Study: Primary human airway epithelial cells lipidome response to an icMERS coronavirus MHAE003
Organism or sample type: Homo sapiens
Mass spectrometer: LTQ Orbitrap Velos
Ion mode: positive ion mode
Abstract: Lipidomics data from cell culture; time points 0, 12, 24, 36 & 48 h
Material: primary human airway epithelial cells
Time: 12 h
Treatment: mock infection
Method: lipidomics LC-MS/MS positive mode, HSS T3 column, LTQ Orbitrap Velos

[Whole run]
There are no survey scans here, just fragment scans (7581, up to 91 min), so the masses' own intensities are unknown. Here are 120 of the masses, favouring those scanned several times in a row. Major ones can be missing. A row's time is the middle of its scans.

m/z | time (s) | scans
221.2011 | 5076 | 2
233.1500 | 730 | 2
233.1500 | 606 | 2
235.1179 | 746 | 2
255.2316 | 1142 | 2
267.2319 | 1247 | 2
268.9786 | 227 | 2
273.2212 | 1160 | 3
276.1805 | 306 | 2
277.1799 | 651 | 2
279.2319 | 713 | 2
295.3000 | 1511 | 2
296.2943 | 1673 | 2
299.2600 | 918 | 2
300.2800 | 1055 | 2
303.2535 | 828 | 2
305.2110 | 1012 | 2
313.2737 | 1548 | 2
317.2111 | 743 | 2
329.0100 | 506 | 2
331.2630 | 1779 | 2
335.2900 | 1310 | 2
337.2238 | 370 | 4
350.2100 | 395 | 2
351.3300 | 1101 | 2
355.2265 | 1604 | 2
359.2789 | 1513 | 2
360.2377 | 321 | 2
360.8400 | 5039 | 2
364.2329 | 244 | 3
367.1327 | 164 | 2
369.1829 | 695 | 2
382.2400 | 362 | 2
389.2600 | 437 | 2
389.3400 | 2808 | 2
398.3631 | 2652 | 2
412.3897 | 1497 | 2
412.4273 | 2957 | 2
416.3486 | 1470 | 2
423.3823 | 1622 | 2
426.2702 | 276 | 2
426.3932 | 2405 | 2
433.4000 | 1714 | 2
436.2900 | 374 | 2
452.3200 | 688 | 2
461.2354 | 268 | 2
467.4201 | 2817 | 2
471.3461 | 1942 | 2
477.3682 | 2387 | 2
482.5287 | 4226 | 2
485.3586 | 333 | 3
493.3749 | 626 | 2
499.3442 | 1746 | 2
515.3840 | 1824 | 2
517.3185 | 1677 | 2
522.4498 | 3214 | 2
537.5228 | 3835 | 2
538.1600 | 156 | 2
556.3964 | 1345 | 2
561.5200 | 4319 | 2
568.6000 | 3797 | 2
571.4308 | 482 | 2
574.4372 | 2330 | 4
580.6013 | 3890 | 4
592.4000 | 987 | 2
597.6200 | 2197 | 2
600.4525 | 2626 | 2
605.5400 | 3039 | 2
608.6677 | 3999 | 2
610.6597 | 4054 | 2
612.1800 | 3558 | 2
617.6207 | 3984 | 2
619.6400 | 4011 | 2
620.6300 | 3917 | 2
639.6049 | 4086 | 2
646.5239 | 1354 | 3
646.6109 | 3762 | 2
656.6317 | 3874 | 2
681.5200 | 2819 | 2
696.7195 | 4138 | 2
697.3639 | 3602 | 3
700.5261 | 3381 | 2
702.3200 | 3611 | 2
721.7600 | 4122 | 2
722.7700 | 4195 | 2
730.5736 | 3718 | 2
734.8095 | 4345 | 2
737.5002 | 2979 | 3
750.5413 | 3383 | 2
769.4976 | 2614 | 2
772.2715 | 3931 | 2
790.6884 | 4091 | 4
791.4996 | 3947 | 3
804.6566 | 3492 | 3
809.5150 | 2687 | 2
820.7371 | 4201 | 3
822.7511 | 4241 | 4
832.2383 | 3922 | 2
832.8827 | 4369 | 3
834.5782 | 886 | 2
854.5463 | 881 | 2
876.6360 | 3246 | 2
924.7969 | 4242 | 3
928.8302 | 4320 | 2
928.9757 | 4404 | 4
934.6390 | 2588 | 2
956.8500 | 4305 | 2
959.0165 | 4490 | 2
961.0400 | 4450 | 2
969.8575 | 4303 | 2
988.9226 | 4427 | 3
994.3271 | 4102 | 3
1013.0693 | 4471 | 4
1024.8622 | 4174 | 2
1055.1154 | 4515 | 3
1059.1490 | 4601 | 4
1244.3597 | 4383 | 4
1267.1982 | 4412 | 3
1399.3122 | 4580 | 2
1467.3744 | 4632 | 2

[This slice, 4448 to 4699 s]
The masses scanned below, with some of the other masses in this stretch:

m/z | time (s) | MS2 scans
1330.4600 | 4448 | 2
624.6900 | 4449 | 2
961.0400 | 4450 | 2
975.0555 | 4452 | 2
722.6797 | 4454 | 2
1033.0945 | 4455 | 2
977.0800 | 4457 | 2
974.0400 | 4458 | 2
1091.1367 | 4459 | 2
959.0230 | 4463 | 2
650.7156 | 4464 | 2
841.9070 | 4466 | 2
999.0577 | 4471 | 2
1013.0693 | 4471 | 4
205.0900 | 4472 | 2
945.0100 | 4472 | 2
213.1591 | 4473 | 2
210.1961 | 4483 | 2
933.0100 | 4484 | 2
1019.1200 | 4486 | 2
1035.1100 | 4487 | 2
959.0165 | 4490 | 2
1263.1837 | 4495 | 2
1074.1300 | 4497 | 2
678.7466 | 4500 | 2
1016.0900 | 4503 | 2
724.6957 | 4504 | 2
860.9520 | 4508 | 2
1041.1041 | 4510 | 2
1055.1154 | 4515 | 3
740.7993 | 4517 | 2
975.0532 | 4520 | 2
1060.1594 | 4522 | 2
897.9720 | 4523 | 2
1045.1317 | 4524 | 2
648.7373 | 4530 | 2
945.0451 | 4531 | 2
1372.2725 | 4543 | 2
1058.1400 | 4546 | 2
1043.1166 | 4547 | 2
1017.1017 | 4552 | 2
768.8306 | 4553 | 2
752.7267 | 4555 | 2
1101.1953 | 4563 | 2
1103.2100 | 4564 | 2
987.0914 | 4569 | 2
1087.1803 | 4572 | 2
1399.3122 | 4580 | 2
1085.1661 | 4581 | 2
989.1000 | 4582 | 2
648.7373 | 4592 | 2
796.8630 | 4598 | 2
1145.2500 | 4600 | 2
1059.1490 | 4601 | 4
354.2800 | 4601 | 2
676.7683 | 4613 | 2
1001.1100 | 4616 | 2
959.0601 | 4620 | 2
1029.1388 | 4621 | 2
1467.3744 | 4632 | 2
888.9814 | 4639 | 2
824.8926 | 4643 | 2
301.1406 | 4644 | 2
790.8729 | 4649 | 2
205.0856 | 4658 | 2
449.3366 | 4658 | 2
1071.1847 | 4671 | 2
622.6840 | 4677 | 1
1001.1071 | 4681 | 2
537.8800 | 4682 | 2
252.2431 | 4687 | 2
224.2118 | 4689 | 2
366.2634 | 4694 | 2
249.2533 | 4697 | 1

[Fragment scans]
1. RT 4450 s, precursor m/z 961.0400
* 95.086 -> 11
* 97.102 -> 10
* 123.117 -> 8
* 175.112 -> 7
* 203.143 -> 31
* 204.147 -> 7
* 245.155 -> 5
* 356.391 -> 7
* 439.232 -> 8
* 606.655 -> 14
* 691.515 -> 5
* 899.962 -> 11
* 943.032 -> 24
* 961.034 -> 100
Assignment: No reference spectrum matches. No formula scored well. Mass differences fit H2O to 943.032. By mass alone: 123.117 C9H15+, 97.102 C7H13+, 95.086 C7H11+.

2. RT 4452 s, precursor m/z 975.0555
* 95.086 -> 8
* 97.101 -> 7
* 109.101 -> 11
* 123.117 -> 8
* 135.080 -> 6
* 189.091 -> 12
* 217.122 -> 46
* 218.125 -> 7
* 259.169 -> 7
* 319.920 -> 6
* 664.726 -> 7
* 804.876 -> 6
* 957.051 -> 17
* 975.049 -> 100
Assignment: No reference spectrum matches. No formula scored well. Mass differences fit H2O to 957.051. By mass alone: 123.117 C9H15+, 109.101 C8H13+, 97.101 C7H13+, 95.086 C7H11+.

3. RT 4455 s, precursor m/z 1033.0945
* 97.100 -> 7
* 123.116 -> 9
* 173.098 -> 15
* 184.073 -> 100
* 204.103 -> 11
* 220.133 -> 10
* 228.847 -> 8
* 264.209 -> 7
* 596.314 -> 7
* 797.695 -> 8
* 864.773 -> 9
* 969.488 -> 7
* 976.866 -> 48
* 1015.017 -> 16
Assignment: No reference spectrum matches. No formula scored well. By mass alone: 123.116 C9H15+, 97.100 C7H13+.

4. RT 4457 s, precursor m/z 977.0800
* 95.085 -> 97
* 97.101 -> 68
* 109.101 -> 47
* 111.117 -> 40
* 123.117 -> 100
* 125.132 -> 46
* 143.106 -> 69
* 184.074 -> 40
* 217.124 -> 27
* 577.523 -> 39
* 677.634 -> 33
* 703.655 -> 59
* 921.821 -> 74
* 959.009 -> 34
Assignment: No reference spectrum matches. No formula scored well. By mass alone: 125.132 C9H17+, 123.117 C9H15+, 111.117 C8H15+, 109.101 C8H13+, 97.101 C7H13+, 95.085 C7H11+.

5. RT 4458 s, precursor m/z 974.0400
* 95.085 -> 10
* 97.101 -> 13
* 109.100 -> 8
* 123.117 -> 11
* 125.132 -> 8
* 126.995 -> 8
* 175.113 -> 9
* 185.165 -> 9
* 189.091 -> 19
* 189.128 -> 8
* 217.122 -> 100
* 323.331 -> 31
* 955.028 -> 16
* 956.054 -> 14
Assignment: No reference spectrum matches. No formula scored well. By mass alone: 125.132 C9H17+, 123.117 C9H15+, 109.100 C8H13+, 97.101 C7H13+, 95.085 C7H11+.

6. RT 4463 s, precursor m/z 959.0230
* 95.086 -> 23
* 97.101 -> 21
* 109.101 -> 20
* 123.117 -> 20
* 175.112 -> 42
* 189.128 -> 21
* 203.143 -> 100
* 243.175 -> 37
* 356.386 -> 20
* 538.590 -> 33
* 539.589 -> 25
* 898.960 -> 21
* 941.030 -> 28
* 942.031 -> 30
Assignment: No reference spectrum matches. No formula scored well. By mass alone: 123.117 C9H15+, 109.101 C8H13+, 97.101 C7H13+, 95.086 C7H11+.

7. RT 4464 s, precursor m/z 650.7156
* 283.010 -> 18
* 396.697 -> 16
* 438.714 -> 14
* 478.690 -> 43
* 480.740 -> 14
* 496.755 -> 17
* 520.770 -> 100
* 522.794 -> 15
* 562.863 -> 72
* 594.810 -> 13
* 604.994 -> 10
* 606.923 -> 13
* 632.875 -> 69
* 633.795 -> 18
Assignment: The ion is C44H92NO+. This scan alone may not settle the call.

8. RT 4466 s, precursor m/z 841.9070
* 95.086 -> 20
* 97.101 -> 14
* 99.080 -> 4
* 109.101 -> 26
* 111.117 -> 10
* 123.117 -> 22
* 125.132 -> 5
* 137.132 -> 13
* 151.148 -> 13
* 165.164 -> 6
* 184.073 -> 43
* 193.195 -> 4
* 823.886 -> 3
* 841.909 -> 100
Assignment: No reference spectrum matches. No formula scored well. By mass alone: 165.164 C12H21+, 151.148 C11H19+, 137.132 C10H17+, 125.132 C9H17+, 123.117 C9H15+, 111.117 C8H15+, 109.101 C8H13+, 97.101 C7H13+, 95.086 C7H11+.

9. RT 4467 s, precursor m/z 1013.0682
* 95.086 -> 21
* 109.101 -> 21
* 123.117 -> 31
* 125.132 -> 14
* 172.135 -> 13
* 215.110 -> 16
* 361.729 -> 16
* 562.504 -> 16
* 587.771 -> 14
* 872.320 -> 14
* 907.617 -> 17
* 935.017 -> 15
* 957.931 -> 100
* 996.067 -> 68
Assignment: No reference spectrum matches. No formula scored well. By mass alone: 125.132 C9H17+, 123.117 C9H15+, 109.101 C8H13+, 95.086 C7H11+.

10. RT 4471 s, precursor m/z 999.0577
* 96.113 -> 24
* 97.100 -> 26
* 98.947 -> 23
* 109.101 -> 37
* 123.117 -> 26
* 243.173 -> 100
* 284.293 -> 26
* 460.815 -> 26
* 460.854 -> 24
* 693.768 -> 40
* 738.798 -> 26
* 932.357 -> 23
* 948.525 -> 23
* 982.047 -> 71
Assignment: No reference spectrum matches. No formula scored well. By mass alone: 123.117 C9H15+, 109.101 C8H13+.

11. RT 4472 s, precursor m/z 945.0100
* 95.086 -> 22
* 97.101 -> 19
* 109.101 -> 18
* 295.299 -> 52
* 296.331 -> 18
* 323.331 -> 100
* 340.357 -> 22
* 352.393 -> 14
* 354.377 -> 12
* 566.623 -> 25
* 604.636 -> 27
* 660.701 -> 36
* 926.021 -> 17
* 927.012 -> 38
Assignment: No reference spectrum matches. No formula scored well. By mass alone: 109.101 C8H13+, 97.101 C7H13+, 95.086 C7H11+.

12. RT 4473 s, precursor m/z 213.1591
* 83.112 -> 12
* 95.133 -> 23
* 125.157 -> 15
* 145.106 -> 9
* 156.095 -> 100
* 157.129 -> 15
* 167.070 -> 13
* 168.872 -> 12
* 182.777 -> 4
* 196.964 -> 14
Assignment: Ion formula probably C11H21N2O2+. Much of the strong signal is not assigned to this ion.

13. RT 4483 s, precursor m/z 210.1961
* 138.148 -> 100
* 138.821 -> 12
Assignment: The ion is C12H24N3+. This scan alone may not settle the call. Much of the strong signal is not assigned to this ion.

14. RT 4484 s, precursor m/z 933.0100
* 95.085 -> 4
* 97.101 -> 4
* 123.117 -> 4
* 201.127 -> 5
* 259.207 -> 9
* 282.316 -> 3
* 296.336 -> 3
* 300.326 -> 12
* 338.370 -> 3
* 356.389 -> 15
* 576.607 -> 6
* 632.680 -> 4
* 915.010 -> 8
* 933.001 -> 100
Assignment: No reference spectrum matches. No formula scored well. By mass alone: 123.117 C9H15+, 97.101 C7H13+, 95.085 C7H11+.

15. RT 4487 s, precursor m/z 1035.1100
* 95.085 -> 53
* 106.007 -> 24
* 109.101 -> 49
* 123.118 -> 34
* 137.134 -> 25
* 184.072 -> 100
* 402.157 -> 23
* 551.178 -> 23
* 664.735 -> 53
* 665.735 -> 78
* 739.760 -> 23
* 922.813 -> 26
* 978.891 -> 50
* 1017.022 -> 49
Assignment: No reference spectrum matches. No formula scored well. By mass alone: 123.118 C9H15+, 109.101 C8H13+, 95.085 C7H11+.

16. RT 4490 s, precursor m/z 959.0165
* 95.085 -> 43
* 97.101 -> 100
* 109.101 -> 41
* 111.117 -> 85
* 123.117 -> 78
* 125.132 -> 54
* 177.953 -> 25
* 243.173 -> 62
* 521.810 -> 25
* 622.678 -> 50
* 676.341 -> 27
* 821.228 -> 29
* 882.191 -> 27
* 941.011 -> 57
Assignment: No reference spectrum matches. No formula scored well. Mass differences fit H2O to 941.011. By mass alone: 125.132 C9H17+, 123.117 C9H15+, 111.117 C8H15+, 109.101 C8H13+, 97.101 C7H13+, 95.085 C7H11+.

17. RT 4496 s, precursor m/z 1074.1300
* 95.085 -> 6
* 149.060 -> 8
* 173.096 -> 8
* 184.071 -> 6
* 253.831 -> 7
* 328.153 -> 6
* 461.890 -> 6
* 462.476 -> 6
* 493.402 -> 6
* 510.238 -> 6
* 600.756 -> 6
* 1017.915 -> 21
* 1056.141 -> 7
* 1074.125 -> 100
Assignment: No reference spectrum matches. No formula scored well. By mass alone: 95.085 C7H11+.

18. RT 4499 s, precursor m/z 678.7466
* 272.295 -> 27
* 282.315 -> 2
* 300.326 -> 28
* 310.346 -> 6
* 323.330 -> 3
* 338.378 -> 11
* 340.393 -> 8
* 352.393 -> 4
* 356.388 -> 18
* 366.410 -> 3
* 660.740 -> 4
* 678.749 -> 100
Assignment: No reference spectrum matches. Candidate ion formulas, none certain: C46H96NO+ 0.87. Under C46H96NO+: fragments: 660.740 C46H94N+, 366.410 C25H52N+, 356.388 C23H50NO+, 352.393 C24H50N+, 340.393 C23H50N+, 338.378 C23H48N+, 323.330 C22H43O+, 310.346 C21H44N+, 300.326 C19H42NO+, 282.315 C19H40N+, 272.295 C17H38NO+. Mass differences fit H2O to 660.740.

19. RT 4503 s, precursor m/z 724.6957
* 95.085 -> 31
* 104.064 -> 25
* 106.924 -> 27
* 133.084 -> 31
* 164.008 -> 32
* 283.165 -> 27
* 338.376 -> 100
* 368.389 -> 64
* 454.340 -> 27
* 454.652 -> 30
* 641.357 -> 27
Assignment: Ion formula probably C49H90NO2+.

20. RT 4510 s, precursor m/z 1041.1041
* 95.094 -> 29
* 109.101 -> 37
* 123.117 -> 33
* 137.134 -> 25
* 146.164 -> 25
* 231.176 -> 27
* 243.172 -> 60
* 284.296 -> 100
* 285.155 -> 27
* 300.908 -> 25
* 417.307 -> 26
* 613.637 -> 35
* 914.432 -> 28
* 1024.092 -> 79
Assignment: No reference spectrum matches. No formula scored well. By mass alone: 146.164 C7H20N3+, 123.117 C9H15+, 109.101 C8H13+.

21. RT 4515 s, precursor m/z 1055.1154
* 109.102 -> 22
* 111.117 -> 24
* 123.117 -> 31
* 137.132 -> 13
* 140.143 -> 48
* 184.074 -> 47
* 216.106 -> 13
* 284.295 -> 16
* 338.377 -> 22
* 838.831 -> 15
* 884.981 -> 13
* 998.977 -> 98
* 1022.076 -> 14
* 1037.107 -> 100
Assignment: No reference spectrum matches. No formula scored well. Mass differences fit H2O to 1037.107. By mass alone: 140.143 C9H18N+, 137.132 C10H17+, 123.117 C9H15+, 111.117 C8H15+, 109.102 C8H13+.

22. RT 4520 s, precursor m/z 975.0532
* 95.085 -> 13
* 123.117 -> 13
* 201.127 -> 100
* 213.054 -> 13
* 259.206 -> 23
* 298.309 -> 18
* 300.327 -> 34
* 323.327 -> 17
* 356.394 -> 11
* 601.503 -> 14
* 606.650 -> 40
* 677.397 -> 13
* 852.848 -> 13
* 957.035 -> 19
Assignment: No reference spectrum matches. No formula scored well. By mass alone: 123.117 C9H15+, 95.085 C7H11+.

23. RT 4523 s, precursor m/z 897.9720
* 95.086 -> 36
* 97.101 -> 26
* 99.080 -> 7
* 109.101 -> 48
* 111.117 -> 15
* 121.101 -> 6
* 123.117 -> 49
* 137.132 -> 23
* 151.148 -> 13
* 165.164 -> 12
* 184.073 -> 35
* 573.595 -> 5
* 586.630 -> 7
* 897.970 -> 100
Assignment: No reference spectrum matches. No formula scored well. By mass alone: 165.164 C12H21+, 151.148 C11H19+, 137.132 C10H17+, 123.117 C9H15+, 121.101 C9H13+, 111.117 C8H15+, 109.101 C8H13+, 97.101 C7H13+, 95.086 C7H11+.

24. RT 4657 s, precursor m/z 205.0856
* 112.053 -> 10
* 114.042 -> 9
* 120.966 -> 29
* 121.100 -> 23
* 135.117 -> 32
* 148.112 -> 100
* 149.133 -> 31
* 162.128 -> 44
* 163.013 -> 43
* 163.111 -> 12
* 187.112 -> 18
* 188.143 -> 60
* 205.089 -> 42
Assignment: Ion formula probably C12H13O3+. This scan alone may not settle the call.

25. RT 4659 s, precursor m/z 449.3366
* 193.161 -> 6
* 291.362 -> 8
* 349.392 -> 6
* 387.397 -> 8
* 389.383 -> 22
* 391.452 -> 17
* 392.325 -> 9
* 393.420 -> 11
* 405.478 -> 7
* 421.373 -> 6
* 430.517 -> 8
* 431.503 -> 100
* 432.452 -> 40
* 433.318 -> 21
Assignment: Ion formula probably C26H45N2O4+. This scan alone may not settle the call. Much of the strong signal is not assigned to this ion.

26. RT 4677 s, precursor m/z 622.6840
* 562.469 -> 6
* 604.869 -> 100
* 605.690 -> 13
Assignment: Ion formula probably C42H88NO+.

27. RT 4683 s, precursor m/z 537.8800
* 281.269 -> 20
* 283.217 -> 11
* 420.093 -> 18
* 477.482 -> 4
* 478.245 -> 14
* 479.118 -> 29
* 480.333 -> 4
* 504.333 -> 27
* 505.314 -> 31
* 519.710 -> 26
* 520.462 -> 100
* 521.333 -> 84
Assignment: Reads as inorganic or metal-containing ion. This scan alone may not settle the call. (p = 0.78)

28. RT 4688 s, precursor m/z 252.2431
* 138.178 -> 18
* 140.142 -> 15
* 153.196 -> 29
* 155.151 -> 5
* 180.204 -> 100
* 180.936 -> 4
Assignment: The ion is C15H30N3+. This scan alone may not settle the call. Much of the strong signal is not assigned to this ion.

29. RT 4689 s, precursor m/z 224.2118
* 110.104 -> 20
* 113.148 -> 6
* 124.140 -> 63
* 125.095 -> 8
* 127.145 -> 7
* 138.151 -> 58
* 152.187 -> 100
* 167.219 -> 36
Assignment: The ion is C13H26N3+. This scan alone may not settle the call. Much of the strong signal is not assigned to this ion.

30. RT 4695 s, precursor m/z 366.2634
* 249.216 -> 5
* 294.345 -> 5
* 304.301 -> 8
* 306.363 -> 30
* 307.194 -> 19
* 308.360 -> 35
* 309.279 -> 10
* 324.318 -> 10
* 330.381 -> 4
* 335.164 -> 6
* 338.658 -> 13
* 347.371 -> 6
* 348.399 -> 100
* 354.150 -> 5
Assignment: Ion formula probably C21H36NO4+. This scan alone may not settle the call. Much of the strong signal is not assigned to this ion.

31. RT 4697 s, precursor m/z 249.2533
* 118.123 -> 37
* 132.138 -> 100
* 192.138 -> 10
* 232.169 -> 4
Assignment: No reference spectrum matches. No formula scored well. By mass alone: 132.138 C7H18NO+, 118.123 C6H16NO+.

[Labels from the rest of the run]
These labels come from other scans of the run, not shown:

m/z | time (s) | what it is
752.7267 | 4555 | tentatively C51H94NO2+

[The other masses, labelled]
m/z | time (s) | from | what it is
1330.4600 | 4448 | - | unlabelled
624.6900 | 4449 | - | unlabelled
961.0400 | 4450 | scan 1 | unlabelled
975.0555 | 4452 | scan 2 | unlabelled
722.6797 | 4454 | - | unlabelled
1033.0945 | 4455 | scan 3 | unlabelled
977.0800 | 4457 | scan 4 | unlabelled
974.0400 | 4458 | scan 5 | unlabelled
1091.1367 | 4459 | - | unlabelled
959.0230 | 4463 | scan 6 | unlabelled
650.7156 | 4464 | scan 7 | probably C44H92NO+
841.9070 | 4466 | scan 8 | unlabelled
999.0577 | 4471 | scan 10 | unlabelled
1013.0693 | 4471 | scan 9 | unlabelled
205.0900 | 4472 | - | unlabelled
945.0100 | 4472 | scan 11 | unlabelled
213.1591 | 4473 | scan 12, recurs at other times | tentatively C11H21N2O2+ (the spectrum may be mixed) (perhaps background, or a peak's tail)
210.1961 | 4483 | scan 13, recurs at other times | probably C12H24N3+ (the spectrum may be mixed) (perhaps background, or a peak's tail)
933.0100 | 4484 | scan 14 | unlabelled
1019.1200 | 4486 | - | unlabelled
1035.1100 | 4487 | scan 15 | unlabelled
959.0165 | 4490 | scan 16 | unlabelled
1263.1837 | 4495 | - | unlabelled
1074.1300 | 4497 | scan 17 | unlabelled
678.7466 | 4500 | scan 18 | unlabelled
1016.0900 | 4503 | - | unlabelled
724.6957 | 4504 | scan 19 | tentatively C49H90NO2+
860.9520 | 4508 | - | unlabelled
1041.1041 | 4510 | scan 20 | unlabelled
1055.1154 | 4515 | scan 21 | unlabelled
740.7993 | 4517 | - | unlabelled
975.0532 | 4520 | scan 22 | unlabelled
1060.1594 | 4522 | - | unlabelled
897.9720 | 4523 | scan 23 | unlabelled
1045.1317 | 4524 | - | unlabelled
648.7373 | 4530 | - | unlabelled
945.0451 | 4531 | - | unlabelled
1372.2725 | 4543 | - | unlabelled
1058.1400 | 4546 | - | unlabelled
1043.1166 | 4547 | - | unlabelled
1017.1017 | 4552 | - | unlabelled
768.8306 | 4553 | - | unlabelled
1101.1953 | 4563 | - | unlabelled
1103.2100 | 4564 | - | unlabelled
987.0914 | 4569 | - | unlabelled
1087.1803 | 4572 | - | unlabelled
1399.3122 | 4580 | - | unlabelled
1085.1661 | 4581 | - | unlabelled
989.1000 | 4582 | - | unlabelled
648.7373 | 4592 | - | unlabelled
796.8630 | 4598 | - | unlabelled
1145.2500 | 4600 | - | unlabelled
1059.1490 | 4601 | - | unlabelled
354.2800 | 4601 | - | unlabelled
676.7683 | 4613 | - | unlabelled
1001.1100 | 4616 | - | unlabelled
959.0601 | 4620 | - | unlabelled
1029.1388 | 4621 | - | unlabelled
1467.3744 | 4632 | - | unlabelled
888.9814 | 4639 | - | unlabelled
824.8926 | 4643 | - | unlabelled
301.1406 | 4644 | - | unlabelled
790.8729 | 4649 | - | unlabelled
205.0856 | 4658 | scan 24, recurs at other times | tentatively C12H13O3+ (perhaps background, or a peak's tail)
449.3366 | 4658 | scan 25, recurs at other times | tentatively C26H45N2O4+ (the spectrum may be mixed) (perhaps background, or a peak's tail)
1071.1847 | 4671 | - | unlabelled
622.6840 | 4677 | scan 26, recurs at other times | tentatively C42H88NO+ (perhaps background, or a peak's tail)
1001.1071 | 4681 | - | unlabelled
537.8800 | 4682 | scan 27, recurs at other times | probably an inorganic or metal-containing ion (perhaps background, or a peak's tail)
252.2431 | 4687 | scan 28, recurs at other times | probably C15H30N3+ (the spectrum may be mixed) (perhaps background, or a peak's tail)
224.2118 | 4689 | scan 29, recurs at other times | probably C13H26N3+ (the spectrum may be mixed) (perhaps background, or a peak's tail)
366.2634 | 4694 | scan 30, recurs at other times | tentatively C21H36NO4+ (the spectrum may be mixed) (perhaps background, or a peak's tail)
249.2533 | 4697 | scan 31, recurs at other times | unlabelled (perhaps background, or a peak's tail)